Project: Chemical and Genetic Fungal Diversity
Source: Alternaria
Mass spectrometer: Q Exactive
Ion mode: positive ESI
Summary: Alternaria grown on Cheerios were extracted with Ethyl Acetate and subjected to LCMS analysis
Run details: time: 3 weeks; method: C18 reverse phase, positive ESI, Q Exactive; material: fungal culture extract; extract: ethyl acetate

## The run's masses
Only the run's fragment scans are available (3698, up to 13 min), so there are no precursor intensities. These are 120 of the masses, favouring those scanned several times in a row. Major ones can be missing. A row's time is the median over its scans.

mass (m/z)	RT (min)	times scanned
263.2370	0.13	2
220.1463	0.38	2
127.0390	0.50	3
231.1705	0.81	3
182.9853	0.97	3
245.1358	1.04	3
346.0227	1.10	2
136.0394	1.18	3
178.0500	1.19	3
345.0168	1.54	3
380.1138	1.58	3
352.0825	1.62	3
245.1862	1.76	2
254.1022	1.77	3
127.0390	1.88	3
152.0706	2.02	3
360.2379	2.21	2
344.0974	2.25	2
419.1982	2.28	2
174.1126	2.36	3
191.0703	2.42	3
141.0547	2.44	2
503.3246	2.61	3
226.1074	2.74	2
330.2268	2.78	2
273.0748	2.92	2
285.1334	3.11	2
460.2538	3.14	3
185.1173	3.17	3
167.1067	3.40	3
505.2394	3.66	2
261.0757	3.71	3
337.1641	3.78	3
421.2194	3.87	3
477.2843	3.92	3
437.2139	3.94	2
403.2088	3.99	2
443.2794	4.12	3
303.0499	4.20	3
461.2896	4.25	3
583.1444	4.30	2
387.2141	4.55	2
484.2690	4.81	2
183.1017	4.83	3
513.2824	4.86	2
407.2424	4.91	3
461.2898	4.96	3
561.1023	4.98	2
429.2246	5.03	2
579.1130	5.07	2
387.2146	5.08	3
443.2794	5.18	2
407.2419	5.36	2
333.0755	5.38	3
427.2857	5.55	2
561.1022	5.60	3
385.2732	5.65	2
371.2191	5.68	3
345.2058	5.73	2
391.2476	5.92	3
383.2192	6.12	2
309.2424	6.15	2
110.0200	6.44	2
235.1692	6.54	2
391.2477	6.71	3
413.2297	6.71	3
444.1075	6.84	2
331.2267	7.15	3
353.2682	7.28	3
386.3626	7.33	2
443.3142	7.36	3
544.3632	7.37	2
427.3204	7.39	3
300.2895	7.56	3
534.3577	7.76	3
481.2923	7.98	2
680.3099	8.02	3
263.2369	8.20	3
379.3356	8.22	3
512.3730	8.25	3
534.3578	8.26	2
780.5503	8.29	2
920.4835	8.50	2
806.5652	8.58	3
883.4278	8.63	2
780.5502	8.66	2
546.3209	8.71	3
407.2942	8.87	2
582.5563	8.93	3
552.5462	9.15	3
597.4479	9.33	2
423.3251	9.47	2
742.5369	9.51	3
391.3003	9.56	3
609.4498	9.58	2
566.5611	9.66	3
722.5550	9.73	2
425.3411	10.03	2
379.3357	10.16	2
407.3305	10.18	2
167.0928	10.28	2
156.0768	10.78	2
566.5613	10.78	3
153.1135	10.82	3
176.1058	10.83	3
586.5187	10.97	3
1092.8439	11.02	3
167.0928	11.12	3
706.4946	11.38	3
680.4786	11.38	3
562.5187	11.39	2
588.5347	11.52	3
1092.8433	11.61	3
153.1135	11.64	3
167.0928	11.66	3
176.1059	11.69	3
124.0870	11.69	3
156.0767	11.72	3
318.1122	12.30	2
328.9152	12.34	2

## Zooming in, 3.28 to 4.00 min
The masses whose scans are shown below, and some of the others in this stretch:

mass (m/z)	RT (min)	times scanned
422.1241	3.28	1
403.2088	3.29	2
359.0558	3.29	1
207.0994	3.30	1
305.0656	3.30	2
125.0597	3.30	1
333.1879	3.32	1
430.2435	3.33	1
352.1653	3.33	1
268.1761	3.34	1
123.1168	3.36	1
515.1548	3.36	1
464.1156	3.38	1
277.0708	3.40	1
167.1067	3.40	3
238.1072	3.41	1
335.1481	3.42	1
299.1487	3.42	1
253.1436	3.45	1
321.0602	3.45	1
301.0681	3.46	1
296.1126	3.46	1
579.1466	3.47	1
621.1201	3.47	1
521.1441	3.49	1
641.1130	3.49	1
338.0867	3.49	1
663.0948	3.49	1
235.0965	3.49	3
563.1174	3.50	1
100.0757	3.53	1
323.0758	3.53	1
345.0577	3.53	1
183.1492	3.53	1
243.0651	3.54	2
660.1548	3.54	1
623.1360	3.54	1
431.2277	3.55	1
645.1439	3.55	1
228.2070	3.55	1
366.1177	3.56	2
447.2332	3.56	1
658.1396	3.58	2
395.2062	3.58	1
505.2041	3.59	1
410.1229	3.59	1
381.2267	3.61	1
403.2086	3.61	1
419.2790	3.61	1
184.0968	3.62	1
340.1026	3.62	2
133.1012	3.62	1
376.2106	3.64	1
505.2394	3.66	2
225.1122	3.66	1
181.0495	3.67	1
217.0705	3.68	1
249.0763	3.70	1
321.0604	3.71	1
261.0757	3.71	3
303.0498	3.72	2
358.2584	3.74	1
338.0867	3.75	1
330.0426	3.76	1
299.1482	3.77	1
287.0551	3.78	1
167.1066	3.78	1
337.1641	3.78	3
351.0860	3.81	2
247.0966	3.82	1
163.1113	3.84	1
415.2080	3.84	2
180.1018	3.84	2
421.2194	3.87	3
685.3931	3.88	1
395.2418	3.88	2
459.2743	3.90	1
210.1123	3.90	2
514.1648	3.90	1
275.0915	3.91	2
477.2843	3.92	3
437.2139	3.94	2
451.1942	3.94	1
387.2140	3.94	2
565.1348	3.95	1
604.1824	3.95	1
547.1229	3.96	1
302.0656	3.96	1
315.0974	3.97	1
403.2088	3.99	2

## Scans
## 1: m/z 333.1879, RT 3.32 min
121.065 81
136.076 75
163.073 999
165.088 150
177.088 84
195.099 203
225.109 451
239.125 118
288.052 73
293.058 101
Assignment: Likely formula C12H24N6O5 ([M+H]+, ion C12H25N6O5+). (p = 0.94).
Assigned peaks: 121.065 = C8H9O+; 136.076 = C8H10NO+; 163.073 = C6H7N6+; 165.088 = C6H9N6+; 177.088 = C7H9N6+; 239.125 = C9H15N6O2+
Ranked candidates for C12H24N6O5 [M+H]+: COCN(COC)c1nc(NCO)nc(N(COC)COC)n1, p=0.47; COCNc1nc(N(CO)COC)nc(N(COC)COC)n1, p=0.30; none of these, p=0.23

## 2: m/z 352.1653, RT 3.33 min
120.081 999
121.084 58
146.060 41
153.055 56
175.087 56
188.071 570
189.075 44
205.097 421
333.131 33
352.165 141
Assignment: C20H21N3O3, seen as [M+H]+. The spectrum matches H-phe-trp-oh, NC(Cc1ccccc1)C(=O)NC(Cc1c[nH]c2ccccc12)C(=O)O (MSI level 2).
Assigned peaks: 120.081 = C8H10N+ phenylalanine immonium; 146.060 = C9H8NO+; 175.087 = C10H11N2O+; 188.071 = C11H10NO2+ (*C(Cc1c[nH]c2ccccc12)C(=O)O); 205.097 = C11H13N2O2+ (*NC(Cc1c[nH]c2ccccc12)C(=O)O); 352.165 = precursor

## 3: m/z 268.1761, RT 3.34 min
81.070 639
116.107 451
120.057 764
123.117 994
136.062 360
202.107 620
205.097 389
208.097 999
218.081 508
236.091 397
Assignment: Small ions: 136.062 C5H6N5+, 116.107 C6H14NO+. Possible markers: 136.062 (protonated adenine).

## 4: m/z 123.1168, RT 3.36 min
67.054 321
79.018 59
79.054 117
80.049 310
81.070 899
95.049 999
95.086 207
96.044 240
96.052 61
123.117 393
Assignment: Composition C9H15+; not identified further.

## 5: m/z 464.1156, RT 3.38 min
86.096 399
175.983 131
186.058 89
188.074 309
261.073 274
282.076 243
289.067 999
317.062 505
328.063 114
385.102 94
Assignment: Tentative formulas, best first: C17H26N3O8S2+ 0.77. The first would be C17H25N3O8S2 as [M+H]+. Assuming C17H26N3O8S2+: assigned product ions: 328.063 C9H18N3O6S2+, 317.062 C12H17N2O4S2+, 188.074 C8H14NO2S+, 186.058 C8H12NO2S+, 86.096 C5H12N+.

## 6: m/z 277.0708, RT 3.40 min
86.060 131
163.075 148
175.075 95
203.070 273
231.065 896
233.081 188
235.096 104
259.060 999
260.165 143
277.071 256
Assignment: Likely formula C14H12O6 ([M+H]+, ion C14H13O6+). (p = 0.91).
Assigned peaks: 163.075 = C10H11O2+; 175.075 = C11H11O2+; 203.070 = C12H11O3+ loss of C2H2O3; 231.065 = C13H11O4+ loss of CH2O2; 233.081 = C13H13O4+ loss of CO2; 259.060 = C14H11O5+ loss of H2O; 277.071 = precursor

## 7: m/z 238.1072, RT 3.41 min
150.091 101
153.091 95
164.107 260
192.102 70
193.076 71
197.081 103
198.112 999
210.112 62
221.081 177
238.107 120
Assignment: Best ion formula, uncertain: C12H16NO4+. (p = 0.81).
Assigned peaks: 150.091 = C9H12NO+ loss of C3H4O3; 153.091 = C9H13O2+ loss of C3H3NO2; 164.107 = C10H14NO+ loss of C2H2O3; 192.102 = C11H14NO2+ loss of CH2O2; 197.081 = C10H13O4+ loss of C2H3N; 210.112 = C11H16NO3+ loss of CO; 221.081 = C12H13O4+ loss of NH3; 238.107 = precursor

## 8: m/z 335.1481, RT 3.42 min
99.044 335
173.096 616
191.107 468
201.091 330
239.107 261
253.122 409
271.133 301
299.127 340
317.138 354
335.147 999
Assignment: Best ion formula, uncertain: C18H23O6+. (p = 0.59).
Assigned peaks: 99.044 = C5H7O2+; 173.096 = C12H13O+; 191.107 = C12H15O2+; 201.091 = C13H13O2+; 239.107 = C16H15O2+; 253.122 = C17H17O2+; 271.133 = C17H19O3+ loss of CH2O2 + H2O; 299.127 = C18H19O4+ loss of 2 H2O; 317.138 = C18H21O5+ loss of H2O; 335.147 = precursor

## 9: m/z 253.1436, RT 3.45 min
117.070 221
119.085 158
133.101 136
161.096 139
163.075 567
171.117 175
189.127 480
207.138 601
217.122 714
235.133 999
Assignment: Likely formula C14H20O4 ([M+H]+, ion C14H21O4+). (p = 0.97).
Assigned peaks: 117.070 = C9H9+; 119.085 = C9H11+; 133.101 = C10H13+; 161.096 = C11H13O+ loss of C3H8O3; 163.075 = C10H11O2+ loss of C4H10O2; 171.117 = C13H15+; 189.127 = C13H17O+ loss of CH2O2 + H2O; 207.138 = C13H19O2+ loss of CH2O2; 217.122 = C14H17O2+ loss of 2 H2O; 235.133 = C14H19O3+ loss of H2O

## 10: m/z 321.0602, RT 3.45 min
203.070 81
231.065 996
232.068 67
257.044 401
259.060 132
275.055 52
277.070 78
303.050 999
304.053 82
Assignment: Likely formula C15H12O8 ([M+H]+, ion C15H13O8+). (p = 0.99). Class: Benzene and substituted derivatives.
Assigned peaks: 203.070 = C12H11O3+; 231.065 = C13H11O4+ loss of C2H2O4; 257.044 = C14H9O5+ loss of CH2O2 + H2O; 259.060 = C14H11O5+ loss of CH2O3; 275.055 = C14H11O6+ loss of CH2O2; 277.070 = C14H13O6+ loss of CO2; 303.050 = C15H11O7+ loss of H2O

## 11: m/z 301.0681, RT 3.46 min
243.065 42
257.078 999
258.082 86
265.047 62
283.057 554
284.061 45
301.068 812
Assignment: Likely formula C14H14O6 ([M+Na]+, ion C14H14NaO6+). (p = 0.97).
Assigned peaks: 243.065 = C14H11O4+; 257.078 = C13H14NaO4+ loss of CO2; 283.057 = C14H12NaO5+ loss of H2O; 301.068 = precursor
Ranked candidates for C14H14O6 [M+Na]+: Alternarienonic acid, COc1cc(O)c(C(=O)O)c(C2=C(C)CC(O)C2=O)c1, p=0.12; COc1cc(O)c2c(c1)C(C(=O)O)=C(C)CC(O)C2=O, p=0.03; none of these, p=0.85

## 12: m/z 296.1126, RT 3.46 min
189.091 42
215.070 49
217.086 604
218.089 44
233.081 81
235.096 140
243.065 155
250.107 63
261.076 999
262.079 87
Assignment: Comes out with scan 11, and the two masses fit one molecule, C14H14O6, as [M+Na]+ there and [M+NH4]+ here. The ion is then C14H18NO6+.
Assigned peaks: 189.091 = C12H13O2+; 215.070 = C13H11O3+; 217.086 = C13H13O3+ loss of CH5NO3; 233.081 = C13H13O4+ loss of CH5NO2; 235.096 = C13H15O4+ loss of CH3NO2; 243.065 = C14H11O4+ loss of 2 H2O + NH3; 250.107 = C13H16NO4+ loss of CH2O2; 261.076 = C14H13O5+ loss of H2O + NH3

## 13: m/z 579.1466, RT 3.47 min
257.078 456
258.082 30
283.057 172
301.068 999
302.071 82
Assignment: Appears at about the same time as scan 11, and the two masses fit one molecule, C14H14O6, as [M+Na]+ there and [2M+Na]+ here. The ion is then C28H28NaO12+.
Assigned peaks: 257.078 = C13H14NaO4+; 283.057 = C14H12NaO5+; 301.068 = C14H14NaO6+

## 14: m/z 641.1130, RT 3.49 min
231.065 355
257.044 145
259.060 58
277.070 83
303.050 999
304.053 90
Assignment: Appears at about the same time as scan 10, and the two masses fit one molecule, C15H12O8, as [M+H]+ there and [2M+H]+ here. The ion is then C30H25O16+.
Assigned peaks: 231.065 = C13H11O4+; 257.044 = C14H9O5+; 259.060 = C14H11O5+; 277.070 = C14H13O6+; 303.050 = C15H11O7+

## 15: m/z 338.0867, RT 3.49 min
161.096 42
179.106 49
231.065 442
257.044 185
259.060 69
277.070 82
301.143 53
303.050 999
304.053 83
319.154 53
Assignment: Elutes with scan 10, and together they fit one molecule, C15H12O8, as [M+H]+ there and [M+NH4]+ here. [M+NH4]+ of C15H12O8; a weak lead is alternarian acid, COc1cc(O)c(C(=O)O)c(-c2c(C)cc(C(=O)O)oc2=O)c1 or something close to it. (p = 0.62).
Assigned peaks: 161.096 = C11H13O+; 231.065 = C13H11O4+; 257.044 = C14H9O5+; 259.060 = C14H11O5+ loss of CH5NO3; 277.070 = C14H13O6+ loss of CH3NO2; 303.050 = C15H11O7+ loss of H2O + NH3
Ranked candidates for C15H12O8 [M+NH4]+: alternarian acid, COc1cc(O)c(C(=O)O)c(-c2c(C)cc(C(=O)O)oc2=O)c1, p=0.41; COc1cc(O)cc(-c2c(C)cc(C(=O)O)oc2=O)c1C(=O)O, p=0.06; COc1cc(O)c2c(=O)oc(C(=O)O)c(C(C)=CC(=O)O)c2c1, p=0.05; COc1cc(O)c(C(=O)O)c(-c2c(C)cc(=O)oc2C(=O)O)c1, p=0.03; none of these, p=0.45

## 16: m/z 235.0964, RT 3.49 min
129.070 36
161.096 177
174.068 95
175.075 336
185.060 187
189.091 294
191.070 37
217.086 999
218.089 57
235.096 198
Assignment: Likely formula C13H14O4 ([M+H]+, ion C13H15O4+). (p = 0.94).
Assigned peaks: 161.096 = C11H13O+ loss of C2H2O3; 175.075 = C11H11O2+ loss of C2H4O2; 185.060 = C12H9O2+; 189.091 = C12H13O2+ loss of CH2O2; 217.086 = C13H13O3+ loss of H2O; 235.096 = precursor

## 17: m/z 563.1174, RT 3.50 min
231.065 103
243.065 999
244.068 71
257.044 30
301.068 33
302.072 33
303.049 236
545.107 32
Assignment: Tentative formulas, best first: C15H28N2NaO19+ 0.08.

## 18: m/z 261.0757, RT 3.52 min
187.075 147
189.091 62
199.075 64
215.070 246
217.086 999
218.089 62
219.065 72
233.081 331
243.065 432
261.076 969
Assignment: Composition C14H13O5+; not identified further. May be an in-source fragment. (p = 1.00).
Assigned peaks: 187.075 = C12H11O2+ loss of C2H2O3; 189.091 = C12H13O2+ loss of C2O3; 199.075 = C13H11O2+ loss of CH2O3; 215.070 = C13H11O3+ loss of CH2O2; 217.086 = C13H13O3+ loss of CO2; 219.065 = C12H11O4+ loss of C2H2O; 233.081 = C13H13O4+ loss of CO; 243.065 = C14H11O4+ loss of H2O; 261.076 = precursor

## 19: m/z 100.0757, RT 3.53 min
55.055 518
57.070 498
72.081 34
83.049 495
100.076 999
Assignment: Composition C5H10NO+; not identified further. (p = 1.00).
Assigned peaks: 55.055 = C4H7+ loss of CH3NO; 57.070 = C4H9+ loss of HNCO; 72.081 = C4H10N+ loss of CO; 83.049 = C5H7O+ loss of NH3; 100.076 = precursor

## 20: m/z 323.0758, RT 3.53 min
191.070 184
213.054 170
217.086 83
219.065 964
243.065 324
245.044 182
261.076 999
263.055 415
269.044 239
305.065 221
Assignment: Composition C15H15O8+; not identified further. (p = 1.00).
Assigned peaks: 191.070 = C11H11O3+; 213.054 = C13H9O3+; 217.086 = C13H13O3+; 219.065 = C12H11O4+; 243.065 = C14H11O4+ loss of CH4O4; 245.044 = C13H9O5+ loss of C2H6O3; 261.076 = C14H13O5+ loss of CH2O3; 263.055 = C13H11O6+ loss of C2H4O2; 269.044 = C15H9O5+ loss of 3 H2O; 305.065 = C15H13O7+ loss of H2O

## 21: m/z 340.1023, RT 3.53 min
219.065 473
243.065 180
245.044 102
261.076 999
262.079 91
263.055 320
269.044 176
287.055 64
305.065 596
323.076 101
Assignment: Composition C15H18NO8+; not identified further. (p = 1.00).
Assigned peaks: 219.065 = C12H11O4+; 243.065 = C14H11O4+; 245.044 = C13H9O5+; 261.076 = C14H13O5+ loss of CH5NO3; 263.055 = C13H11O6+ loss of C2H7NO2; 269.044 = C15H9O5+; 287.055 = C15H11O6+ loss of 2 H2O + NH3; 305.065 = C15H13O7+ loss of H2O + NH3; 323.076 = C15H15O8+ loss of NH3

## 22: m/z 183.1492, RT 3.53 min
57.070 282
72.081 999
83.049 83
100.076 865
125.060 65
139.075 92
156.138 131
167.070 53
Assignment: Composition C10H19N2O+; not identified further. (p = 1.00).
Assigned peaks: 57.070 = C4H9+; 72.081 = C4H10N+; 83.049 = C5H7O+; 100.076 = C5H10NO+ loss of C5H9N; 156.138 = C9H18NO+ loss of HCN

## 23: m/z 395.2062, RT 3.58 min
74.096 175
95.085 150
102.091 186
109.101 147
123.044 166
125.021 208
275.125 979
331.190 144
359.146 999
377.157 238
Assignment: Best ion formula, uncertain: C21H31O7+. This scan alone may not settle the call.

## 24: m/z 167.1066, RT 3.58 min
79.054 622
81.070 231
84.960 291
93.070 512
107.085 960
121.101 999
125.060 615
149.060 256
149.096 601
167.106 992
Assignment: Composition C10H15O2+; not identified further. (p = 1.00).
Assigned peaks: 79.054 = C6H7+ loss of C4H8O2; 81.070 = C6H9+ loss of C4H6O2; 93.070 = C7H9+ loss of C3H6O2; 107.085 = C8H11+ loss of C2H4O2; 125.060 = C7H9O2+ loss of C3H6; 149.096 = C10H13O+ loss of H2O; 167.106 = precursor

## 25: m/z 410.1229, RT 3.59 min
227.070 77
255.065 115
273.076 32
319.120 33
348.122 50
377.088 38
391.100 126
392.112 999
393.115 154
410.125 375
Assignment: Best ion formula, uncertain: C22H20NO7+. (p = 0.53).
Assigned peaks: 227.070 = C14H11O3+; 255.065 = C15H11O4+; 348.122 = C21H18NO4+ loss of CH2O3; 392.112 = C22H18NO6+ loss of H2O; 410.125 = precursor

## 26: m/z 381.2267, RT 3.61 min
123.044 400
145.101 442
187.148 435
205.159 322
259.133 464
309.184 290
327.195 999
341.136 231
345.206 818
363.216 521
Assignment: Composition C21H33O6+; not identified further. (p = 0.99).
Assigned peaks: 123.044 = C7H7O2+; 145.101 = C11H13+; 187.148 = C14H19+; 205.159 = C14H21O+; 309.184 = C21H25O2+; 327.195 = C21H27O3+ loss of 3 H2O; 345.206 = C21H29O4+ loss of 2 H2O; 363.216 = C21H31O5+ loss of H2O

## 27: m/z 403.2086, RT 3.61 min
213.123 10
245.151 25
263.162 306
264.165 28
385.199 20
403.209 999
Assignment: Likely formula C21H32O6 ([M+Na]+, ion C21H32NaO6+). (p = 0.98).
Assigned peaks: 245.151 = C14H22NaO2+; 263.162 = C14H24NaO3+; 385.199 = C21H30NaO5+ loss of H2O; 403.209 = precursor

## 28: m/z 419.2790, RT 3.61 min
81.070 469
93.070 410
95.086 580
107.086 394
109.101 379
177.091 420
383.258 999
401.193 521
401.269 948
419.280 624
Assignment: Composition C25H39O5+; not identified further. (p = 1.00).
Assigned peaks: 81.070 = C6H9+; 93.070 = C7H9+; 95.086 = C7H11+; 107.086 = C8H11+; 109.101 = C8H13+; 177.091 = C11H13O2+; 383.258 = C25H35O3+ loss of 2 H2O; 401.269 = C25H37O4+ loss of H2O; 419.280 = precursor

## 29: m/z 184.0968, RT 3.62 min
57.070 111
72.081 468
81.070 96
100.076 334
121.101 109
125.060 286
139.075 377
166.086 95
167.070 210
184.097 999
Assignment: Composition C9H14NO3+; not identified further. (p = 1.00).
Assigned peaks: 57.070 = C4H9+; 72.081 = C4H10N+; 81.070 = C6H9+; 100.076 = C5H10NO+ loss of C4H4O2; 125.060 = C7H9O2+ loss of C2H5NO; 139.075 = C8H11O2+ loss of CH3NO; 166.086 = C9H12NO2+ loss of H2O; 167.070 = C9H11O3+ loss of NH3; 184.097 = precursor

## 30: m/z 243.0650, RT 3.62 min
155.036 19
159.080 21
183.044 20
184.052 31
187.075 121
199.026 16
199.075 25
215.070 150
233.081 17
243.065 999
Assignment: Composition C14H11O4+; not identified further. (p = 1.00).
Assigned peaks: 159.080 = C11H11O+ loss of C3O3; 183.044 = C12H7O2+ loss of C2H4O2; 184.052 = C12H8O2+•; 187.075 = C12H11O2+ loss of C2O2; 199.075 = C13H11O2+ loss of CO2; 215.070 = C13H11O3+ loss of CO; 243.065 = precursor

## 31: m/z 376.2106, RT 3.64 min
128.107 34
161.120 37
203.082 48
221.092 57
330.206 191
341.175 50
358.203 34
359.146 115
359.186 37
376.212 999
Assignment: Best ion formula, uncertain: C21H30NO5+. This scan alone may not settle the call. (p = 0.80).
Assigned peaks: 128.107 = C7H14NO+; 161.120 = C11H15N+•; 330.206 = C20H28NO3+ loss of CH2O2; 341.175 = C21H25O4+ loss of H2O + NH3; 359.186 = C21H27O5+ loss of NH3; 376.212 = precursor

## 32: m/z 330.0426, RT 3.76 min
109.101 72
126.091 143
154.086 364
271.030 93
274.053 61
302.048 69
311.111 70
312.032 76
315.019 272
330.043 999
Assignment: Likely formula C16H11NO5S ([M+H]+, ion C16H12NO5S+).

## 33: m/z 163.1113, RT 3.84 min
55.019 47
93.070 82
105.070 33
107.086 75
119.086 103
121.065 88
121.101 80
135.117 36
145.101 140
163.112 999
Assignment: Tentative formulas, best first: C11H15O+ 0.92. Assuming C11H15O+: peaks explained: 145.101 C11H13+, 135.117 C10H15+, 121.065 C8H9O+, 119.086 C9H11+, 107.086 C8H11+, 105.070 C8H9+, 93.070 C7H9+. Mass differences fit H2O to 145.101, CO to 135.117, C3H6 to 121.065.

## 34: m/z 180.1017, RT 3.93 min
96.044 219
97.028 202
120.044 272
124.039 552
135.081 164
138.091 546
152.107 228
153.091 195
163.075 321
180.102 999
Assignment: Best ion formula, uncertain: C10H14NO2+. (p = 0.87).
Assigned peaks: 96.044 = C5H6NO+ loss of C5H8O; 97.028 = C5H5O2+ loss of C5H9N; 120.044 = C7H6NO+ loss of C3H8O; 124.039 = C6H6NO2+ loss of C4H8; 135.081 = C9H11O+ loss of CH3NO; 138.091 = C8H12NO+ loss of C2H2O; 152.107 = C9H14NO+ loss of CO; 153.091 = C9H13O2+ loss of HCN; 163.075 = C10H11O2+ loss of NH3; 180.102 = precursor

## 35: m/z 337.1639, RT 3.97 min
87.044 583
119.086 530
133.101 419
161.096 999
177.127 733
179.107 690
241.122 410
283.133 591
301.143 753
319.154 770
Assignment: Likely formula C18H24O6 ([M+H]+, ion C18H25O6+). (p = 0.75).
Assigned peaks: 87.044 = C4H7O2+; 119.086 = C9H11+; 133.101 = C10H13+; 161.096 = C11H13O+; 177.127 = C12H17O+; 179.107 = C11H15O2+; 241.122 = C16H17O2+; 283.133 = C18H19O3+ loss of 3 H2O; 301.143 = C18H21O4+ loss of 2 H2O; 319.154 = C18H23O5+ loss of H2O
Ranked candidates for C18H24O6 [M+H]+: Dihydrotetrodecamycin, CC1OC(=O)C2=C1OC1C(O)C3(O)CCCCC3C(C)(C2=O)C1C, p=0.05; CC(CCC(=O)O)C1=CCC2(C)OC3=C(CC12)C(=O)C(O)CC3O (in silico), p=0.03; none of these, p=0.92

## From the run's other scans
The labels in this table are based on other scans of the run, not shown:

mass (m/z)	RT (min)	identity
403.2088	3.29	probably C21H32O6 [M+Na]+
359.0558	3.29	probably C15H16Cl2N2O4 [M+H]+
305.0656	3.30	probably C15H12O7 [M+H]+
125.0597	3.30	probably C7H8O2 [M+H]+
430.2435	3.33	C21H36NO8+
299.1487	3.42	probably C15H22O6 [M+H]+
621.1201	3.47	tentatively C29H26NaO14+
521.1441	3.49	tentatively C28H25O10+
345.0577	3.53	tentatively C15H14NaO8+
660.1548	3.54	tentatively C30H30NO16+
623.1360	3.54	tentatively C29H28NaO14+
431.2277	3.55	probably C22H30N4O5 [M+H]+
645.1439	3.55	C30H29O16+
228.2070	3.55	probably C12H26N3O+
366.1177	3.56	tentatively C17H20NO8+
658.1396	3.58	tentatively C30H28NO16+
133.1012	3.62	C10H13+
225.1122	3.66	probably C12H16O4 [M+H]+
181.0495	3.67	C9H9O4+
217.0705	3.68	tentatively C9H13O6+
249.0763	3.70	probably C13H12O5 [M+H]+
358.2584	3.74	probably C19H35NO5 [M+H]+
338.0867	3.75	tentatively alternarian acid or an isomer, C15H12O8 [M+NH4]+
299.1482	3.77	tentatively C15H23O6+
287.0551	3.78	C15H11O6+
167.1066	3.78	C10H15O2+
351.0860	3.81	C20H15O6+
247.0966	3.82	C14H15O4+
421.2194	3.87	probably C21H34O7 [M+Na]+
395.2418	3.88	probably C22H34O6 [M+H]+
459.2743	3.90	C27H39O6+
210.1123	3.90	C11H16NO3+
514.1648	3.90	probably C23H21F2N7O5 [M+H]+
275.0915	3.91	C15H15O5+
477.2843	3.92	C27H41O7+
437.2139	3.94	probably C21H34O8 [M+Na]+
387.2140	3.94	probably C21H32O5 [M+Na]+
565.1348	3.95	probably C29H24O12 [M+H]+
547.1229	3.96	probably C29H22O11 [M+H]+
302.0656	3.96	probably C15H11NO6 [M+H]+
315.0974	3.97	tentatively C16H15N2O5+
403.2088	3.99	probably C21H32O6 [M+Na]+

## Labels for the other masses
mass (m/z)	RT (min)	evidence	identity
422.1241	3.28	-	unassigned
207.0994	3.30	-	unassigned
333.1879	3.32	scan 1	probably C12H24N6O5 [M+H]+
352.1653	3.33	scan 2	putatively H-phe-trp-oh, C20H21N3O3 [M+H]+
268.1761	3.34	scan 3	unassigned
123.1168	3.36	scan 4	probably C9H15+
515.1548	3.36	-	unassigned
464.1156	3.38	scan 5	unassigned
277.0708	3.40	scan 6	probably C14H12O6 [M+H]+
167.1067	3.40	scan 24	C10H15O2+
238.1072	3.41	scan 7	tentatively C12H16NO4+
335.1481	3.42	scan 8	tentatively C18H23O6+
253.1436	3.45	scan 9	probably C14H20O4 [M+H]+
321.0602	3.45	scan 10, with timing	probably [M+H]+ of the molecule that gives 338.0867 (tentatively alternarian acid or an isomer)
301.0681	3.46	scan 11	probably C14H14O6 [M+Na]+
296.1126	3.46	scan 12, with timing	probably [M+NH4]+ of the molecule that gives 301.0681 (C14H14O6)
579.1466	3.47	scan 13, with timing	probably [2M+Na]+ of the molecule that gives 301.0681 (C14H14O6)
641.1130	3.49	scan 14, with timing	probably [2M+H]+ of the molecule that gives 338.0867 (tentatively alternarian acid or an isomer)
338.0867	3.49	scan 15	tentatively alternarian acid or an isomer, C15H12O8 [M+NH4]+
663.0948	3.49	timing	probably [2M+Na]+ of the molecule that gives 338.0867 (tentatively alternarian acid or an isomer)
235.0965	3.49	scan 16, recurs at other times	probably C13H14O4 [M+H]+ (perhaps background, or a peak's tail)
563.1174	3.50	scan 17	unassigned
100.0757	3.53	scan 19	C5H10NO+
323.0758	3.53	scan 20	C15H15O8+
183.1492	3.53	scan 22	C10H19N2O+
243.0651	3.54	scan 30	C14H11O4+
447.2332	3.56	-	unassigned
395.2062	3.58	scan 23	tentatively C21H31O7+
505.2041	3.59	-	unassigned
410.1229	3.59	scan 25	tentatively C22H20NO7+
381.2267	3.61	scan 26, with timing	probably [M+H]+ of the molecule that gives 403.2086 (C21H32O6)
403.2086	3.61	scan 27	probably C21H32O6 [M+Na]+
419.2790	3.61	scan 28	C25H39O5+
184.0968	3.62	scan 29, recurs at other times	C9H14NO3+ (perhaps background, or a peak's tail)
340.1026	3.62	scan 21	C15H18NO8+
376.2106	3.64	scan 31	tentatively C21H30NO5+
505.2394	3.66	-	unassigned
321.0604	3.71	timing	probably [M+H]+ of the molecule that gives 338.0867 (tentatively alternarian acid or an isomer)
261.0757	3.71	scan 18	C14H13O5+
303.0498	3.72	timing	probably [M+H-H2O]+ of the molecule that gives 338.0867 (tentatively alternarian acid or an isomer)
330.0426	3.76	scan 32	probably C16H11NO5S [M+H]+
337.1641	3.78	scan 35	probably C18H24O6 [M+H]+
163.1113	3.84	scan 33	unassigned
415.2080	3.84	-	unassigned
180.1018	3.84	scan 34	tentatively C10H14NO2+
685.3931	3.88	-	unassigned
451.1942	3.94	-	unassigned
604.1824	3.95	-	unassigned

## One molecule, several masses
- At 3.46 min, 3 masses probably come from one molecule, C14H14O6: 301.0681 [M+Na]+, 296.1126 [M+NH4]+ and 579.1466 [2M+Na]+.
- At 3.49 min, 4 masses probably come from one molecule, tentatively alternarian acid or an isomer (C15H12O8): 338.0867 [M+NH4]+, 321.0602 [M+H]+, 641.1130 [2M+H]+ and 663.0948 [2M+Na]+.
- At 3.61 min, 2 masses probably come from one molecule, C21H32O6: 403.2086 [M+Na]+ and 381.2267 [M+H]+.
- At 3.75 min, 3 masses probably come from one molecule, tentatively alternarian acid or an isomer (C15H12O8): 338.0867 [M+NH4]+, 321.0604 [M+H]+ and 303.0498 [M+H-H2O]+.